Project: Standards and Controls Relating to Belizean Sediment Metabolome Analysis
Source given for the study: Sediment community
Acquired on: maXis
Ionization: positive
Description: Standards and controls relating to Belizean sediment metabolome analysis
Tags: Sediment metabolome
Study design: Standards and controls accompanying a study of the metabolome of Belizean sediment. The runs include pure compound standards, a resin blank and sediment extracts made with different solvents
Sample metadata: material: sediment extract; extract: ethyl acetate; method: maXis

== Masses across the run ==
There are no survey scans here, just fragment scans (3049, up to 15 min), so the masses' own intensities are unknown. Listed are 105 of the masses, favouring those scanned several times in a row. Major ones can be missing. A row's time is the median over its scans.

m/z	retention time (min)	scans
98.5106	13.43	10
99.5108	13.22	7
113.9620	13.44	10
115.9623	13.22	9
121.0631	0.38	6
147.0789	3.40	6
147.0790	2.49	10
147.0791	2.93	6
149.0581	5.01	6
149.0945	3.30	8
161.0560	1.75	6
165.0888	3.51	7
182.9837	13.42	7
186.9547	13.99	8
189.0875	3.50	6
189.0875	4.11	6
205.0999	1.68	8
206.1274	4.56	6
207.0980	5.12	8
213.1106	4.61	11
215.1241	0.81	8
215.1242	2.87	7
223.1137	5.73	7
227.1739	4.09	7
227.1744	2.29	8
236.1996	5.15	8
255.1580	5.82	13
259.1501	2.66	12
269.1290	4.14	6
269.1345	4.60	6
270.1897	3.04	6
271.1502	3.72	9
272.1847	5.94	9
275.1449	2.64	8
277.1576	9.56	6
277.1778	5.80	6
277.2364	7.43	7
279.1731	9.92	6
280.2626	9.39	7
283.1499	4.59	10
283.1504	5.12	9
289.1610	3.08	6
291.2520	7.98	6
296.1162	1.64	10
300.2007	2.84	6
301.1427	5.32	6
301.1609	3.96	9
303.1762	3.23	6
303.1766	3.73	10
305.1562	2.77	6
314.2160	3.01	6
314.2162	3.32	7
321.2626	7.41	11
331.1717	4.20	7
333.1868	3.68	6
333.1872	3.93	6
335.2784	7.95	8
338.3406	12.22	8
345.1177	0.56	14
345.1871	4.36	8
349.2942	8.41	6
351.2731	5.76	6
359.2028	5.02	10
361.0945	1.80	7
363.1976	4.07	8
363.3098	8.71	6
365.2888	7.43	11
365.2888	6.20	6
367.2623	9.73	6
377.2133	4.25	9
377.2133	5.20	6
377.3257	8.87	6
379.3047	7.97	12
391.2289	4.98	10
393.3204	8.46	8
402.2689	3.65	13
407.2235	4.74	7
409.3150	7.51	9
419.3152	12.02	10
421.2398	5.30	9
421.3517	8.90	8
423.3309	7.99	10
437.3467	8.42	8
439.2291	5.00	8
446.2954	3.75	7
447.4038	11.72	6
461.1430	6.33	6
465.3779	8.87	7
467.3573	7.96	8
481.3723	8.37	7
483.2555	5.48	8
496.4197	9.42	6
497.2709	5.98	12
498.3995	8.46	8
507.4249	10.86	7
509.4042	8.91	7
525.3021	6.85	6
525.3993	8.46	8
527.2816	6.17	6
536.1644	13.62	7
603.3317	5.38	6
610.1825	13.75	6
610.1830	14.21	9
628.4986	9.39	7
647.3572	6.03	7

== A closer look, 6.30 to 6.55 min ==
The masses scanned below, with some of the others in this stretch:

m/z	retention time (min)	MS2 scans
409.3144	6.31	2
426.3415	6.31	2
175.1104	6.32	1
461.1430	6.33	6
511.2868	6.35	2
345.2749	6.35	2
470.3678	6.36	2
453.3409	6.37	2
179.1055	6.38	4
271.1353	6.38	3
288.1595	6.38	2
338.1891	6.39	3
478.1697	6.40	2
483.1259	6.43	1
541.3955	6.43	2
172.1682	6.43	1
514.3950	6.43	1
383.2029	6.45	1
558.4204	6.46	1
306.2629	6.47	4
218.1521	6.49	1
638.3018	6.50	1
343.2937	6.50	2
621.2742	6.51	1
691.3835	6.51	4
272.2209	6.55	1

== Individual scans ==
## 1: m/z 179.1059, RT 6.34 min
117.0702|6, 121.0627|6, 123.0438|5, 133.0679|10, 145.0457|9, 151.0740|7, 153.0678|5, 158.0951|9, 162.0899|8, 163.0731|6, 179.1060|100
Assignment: Tentative composition C11H15O2+.

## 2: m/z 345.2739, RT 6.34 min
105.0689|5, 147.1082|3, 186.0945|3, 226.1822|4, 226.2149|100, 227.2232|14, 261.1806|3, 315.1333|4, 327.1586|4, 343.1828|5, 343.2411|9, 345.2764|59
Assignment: Small ions: 105.0689 C8H9+. Ranked ion formulas (unconfirmed): C18H37N2O4+ 0.40. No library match.

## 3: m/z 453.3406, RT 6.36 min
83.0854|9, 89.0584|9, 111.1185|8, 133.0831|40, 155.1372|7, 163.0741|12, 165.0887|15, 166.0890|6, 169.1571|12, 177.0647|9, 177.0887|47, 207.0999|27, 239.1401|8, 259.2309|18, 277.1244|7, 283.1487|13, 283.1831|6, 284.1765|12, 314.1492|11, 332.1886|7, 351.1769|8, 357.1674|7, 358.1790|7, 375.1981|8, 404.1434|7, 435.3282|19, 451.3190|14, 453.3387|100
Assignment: Tentative composition C23H49O8+. A better scan would help confirm this.

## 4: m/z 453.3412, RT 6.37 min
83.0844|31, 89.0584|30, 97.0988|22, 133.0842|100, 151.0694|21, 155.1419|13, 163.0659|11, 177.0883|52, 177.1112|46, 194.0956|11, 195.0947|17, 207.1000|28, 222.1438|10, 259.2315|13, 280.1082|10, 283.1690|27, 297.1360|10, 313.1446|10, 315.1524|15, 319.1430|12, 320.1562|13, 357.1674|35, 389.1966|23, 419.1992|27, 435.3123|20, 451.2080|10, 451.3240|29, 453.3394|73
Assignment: C23H49O8+; most likely C23H48O8 as [M+H]+. No structure assigned.

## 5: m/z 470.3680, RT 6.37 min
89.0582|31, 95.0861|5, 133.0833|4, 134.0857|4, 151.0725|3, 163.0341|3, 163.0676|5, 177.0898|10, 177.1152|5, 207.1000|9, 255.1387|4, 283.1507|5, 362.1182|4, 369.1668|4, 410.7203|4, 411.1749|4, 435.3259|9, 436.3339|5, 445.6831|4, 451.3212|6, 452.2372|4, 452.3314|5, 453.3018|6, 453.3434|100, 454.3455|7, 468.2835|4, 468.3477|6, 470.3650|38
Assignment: Tentative composition C23H52NO8+. This ion alone may not settle the call.

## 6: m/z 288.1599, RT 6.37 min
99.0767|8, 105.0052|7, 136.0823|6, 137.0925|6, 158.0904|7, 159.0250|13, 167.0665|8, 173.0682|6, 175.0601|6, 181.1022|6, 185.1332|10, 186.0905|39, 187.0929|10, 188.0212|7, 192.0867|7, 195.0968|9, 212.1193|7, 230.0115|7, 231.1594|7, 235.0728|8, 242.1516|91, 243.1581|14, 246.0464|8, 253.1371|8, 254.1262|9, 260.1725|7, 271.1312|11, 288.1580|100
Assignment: Tentative composition C17H22NO3+. Confidence 0.54.
Peak formulas, by exact mass:
  186.0905 C12H12NO+
  242.1516 C16H20NO+ (CH2O2 lost)
  271.1312 C17H19O3+ (NH3 lost)
  288.1580 precursor

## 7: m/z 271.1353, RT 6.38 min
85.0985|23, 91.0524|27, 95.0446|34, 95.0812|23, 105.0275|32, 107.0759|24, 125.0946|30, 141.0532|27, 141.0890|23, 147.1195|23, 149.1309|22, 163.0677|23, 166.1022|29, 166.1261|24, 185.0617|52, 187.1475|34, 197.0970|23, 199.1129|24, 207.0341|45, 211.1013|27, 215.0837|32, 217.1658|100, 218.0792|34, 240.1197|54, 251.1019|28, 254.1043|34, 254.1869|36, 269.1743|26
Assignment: Small ions: 149.1309 C11H17+. No confident formula. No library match.

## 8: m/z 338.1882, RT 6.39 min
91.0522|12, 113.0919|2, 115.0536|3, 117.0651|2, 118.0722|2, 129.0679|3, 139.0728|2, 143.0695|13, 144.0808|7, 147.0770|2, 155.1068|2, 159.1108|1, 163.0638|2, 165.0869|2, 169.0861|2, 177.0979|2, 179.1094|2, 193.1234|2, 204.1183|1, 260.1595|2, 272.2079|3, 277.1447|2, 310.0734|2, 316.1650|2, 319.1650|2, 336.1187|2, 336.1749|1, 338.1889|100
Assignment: Small ions: 117.0651 C4H9N2O2+, 115.0536 C9H7+. No confident formula. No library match.

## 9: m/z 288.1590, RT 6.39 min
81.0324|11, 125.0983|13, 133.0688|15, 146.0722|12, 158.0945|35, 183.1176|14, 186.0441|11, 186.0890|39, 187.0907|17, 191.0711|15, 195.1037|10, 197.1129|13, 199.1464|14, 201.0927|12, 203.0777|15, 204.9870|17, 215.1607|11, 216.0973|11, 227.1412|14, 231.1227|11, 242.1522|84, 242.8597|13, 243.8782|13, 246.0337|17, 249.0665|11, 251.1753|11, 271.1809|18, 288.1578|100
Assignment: Composition C17H22NO3+; not identified further.

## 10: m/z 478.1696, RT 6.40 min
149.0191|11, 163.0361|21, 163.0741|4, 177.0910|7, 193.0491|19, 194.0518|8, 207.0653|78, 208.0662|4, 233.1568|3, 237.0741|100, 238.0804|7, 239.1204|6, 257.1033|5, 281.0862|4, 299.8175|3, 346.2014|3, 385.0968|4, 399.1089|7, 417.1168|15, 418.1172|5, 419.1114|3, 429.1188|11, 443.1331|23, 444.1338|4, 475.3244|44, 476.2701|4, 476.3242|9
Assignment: Tentative composition C23H28NO10+. A better scan would help confirm this.

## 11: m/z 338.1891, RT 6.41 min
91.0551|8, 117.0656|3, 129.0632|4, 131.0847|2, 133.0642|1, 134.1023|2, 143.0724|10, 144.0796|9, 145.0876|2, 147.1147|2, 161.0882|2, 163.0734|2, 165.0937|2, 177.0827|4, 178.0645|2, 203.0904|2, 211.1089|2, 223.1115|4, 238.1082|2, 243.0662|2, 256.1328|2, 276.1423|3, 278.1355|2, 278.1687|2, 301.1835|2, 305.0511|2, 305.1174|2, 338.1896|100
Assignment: Small ions: 144.0796 C10H10N+, 131.0847 C10H11+. No confident formula. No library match.

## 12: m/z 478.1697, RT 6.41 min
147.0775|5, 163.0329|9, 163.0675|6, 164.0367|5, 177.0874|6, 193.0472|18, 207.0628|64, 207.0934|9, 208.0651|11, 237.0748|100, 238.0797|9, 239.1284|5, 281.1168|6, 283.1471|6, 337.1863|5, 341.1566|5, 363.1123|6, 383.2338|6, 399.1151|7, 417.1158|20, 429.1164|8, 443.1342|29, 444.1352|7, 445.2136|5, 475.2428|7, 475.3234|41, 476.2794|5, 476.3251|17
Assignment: Tentative composition C23H28NO10+. Confidence 0.81.
Peak formulas, by exact mass:
  193.0472 C10H9O4+
  207.0628 C11H11O4+
  237.0748 C12H13O5+
  283.1471 C22H19+
  341.1566 C17H25O7+
  417.1158 C21H21O9+ (C2H7NO lost)
  429.1164 C22H21O9+

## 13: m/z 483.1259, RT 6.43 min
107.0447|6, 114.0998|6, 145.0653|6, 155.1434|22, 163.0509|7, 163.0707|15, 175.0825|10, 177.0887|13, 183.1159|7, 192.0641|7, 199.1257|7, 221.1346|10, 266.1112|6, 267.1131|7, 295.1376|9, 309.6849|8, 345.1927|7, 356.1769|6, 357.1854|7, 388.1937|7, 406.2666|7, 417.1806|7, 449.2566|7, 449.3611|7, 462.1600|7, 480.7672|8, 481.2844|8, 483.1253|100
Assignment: Composition C23H24NaO10+; not identified further. This ion alone may not settle the call.

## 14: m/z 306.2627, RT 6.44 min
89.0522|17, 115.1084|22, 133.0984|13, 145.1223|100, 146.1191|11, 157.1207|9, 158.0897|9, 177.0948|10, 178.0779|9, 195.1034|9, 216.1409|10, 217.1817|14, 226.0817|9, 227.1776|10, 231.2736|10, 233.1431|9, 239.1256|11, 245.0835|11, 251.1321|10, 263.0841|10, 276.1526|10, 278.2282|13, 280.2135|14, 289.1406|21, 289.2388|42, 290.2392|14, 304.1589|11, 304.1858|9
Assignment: Tentative composition C16H36NO4+. A better scan would help confirm this.

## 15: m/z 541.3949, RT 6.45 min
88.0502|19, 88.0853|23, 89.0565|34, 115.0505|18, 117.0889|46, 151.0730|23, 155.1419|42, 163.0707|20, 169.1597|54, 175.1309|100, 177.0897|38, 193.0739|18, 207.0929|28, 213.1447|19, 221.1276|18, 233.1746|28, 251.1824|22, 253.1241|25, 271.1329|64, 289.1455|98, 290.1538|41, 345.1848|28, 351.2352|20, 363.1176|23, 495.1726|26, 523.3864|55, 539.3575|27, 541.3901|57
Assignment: Tentative composition C27H57O10+. A better scan would help confirm this.

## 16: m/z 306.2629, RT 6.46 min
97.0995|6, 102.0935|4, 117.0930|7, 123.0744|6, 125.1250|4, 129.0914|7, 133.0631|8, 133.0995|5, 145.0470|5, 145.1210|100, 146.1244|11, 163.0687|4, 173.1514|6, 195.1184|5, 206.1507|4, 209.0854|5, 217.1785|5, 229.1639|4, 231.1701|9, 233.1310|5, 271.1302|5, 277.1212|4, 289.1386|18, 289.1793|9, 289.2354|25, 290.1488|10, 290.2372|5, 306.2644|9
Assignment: Composition C16H36NO4+; not identified further. Confidence 0.91.
Peak formulas, by exact mass:
  97.0995 C7H13+
  133.0995 C10H13+
  145.1210 C8H17O2+
  173.1514 C10H21O2+
  217.1785 C12H25O3+ (C4H11NO lost)
  289.2354 C16H33O4+ (NH3 lost)
  306.2644 precursor

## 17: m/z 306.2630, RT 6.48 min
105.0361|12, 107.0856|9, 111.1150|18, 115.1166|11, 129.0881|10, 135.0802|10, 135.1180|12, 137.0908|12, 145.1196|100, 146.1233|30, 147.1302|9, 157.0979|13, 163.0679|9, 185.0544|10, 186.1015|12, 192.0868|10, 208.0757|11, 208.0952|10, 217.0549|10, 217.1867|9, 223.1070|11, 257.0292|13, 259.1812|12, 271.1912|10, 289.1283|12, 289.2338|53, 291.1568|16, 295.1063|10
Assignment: Tentative composition C16H36NO4+. Much of the strong signal is not assigned to this ion.

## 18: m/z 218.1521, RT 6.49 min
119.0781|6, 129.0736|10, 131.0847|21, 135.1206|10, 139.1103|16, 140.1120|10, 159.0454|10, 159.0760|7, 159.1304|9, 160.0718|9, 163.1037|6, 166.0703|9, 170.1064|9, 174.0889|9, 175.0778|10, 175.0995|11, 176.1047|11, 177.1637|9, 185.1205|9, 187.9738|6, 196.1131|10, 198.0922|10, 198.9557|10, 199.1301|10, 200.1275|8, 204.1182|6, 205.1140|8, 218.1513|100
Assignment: Neutral losses: C3H6 to 176.1047. Small ions: 131.0847 C10H11+. No confident formula. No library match.

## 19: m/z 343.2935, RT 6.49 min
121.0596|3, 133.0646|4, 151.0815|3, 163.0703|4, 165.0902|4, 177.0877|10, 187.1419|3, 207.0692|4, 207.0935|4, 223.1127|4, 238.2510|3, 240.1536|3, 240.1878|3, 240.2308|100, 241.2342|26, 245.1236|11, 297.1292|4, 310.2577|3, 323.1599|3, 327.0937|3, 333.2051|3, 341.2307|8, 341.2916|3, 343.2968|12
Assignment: Composition C19H39N2O3+; not identified further. Confidence 0.92. Class: Carboxylic acids and derivatives. A better scan would help confirm this.
Peak formulas, by exact mass:
  240.2308 C15H30NO+
  343.2968 precursor

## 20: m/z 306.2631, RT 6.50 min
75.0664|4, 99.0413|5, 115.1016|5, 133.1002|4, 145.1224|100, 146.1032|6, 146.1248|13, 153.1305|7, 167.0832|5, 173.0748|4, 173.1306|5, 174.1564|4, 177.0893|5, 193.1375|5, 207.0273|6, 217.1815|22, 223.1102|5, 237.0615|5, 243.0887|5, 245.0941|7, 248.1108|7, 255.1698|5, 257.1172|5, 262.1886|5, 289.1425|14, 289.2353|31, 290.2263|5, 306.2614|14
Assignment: Tentative composition C16H36NO4+.

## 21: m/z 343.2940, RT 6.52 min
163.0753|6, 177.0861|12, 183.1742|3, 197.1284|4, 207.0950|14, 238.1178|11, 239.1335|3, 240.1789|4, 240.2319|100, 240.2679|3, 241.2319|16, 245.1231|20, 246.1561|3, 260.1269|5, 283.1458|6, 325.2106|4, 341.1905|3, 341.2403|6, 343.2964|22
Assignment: Tentative composition C19H39N2O3+.

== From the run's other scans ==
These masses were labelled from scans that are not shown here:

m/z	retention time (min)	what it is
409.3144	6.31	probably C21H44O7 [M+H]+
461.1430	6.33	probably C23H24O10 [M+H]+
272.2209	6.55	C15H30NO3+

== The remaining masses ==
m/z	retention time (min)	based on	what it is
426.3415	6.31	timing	probably [M+NH4]+ of the molecule that gives 409.3144 (C21H44O7)
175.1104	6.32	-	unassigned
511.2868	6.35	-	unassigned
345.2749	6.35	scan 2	unassigned
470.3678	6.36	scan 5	tentatively C23H52NO8+, in a PEG-type series, so probably a contaminant
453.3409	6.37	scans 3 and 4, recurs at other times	probably C23H48O8 [M+H]+ (perhaps background, or a peak's tail)
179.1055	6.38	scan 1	tentatively C11H15O2+
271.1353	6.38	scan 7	unassigned
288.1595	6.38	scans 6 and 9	tentatively C17H22NO3+
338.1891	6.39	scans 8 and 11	unassigned
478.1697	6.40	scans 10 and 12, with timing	probably [M+NH4]+ of the molecule that gives 461.1430 (C23H24O10)
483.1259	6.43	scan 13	probably C23H24NaO10+
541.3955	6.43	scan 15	tentatively C27H57O10+
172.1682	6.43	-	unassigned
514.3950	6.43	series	likely a PEG-type polymer or detergent, in a series 44.026 Da apart in neutral mass
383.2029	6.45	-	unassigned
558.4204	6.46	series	likely a PEG-type polymer or detergent, in a series 44.026 Da apart in neutral mass
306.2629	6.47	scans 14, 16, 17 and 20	tentatively C16H36NO4+
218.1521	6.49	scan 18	unassigned
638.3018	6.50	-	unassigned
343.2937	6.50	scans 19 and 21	probably C19H39N2O3+
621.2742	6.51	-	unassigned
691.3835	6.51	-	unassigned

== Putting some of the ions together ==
- At 6.31 min, 2 masses probably come from one molecule, C21H44O7: 409.3144 [M+H]+ and 426.3415 [M+NH4]+.
- At 6.33 min, 2 masses probably come from one molecule, C23H24O10: 461.1430 [M+H]+ and 478.1697 [M+NH4]+.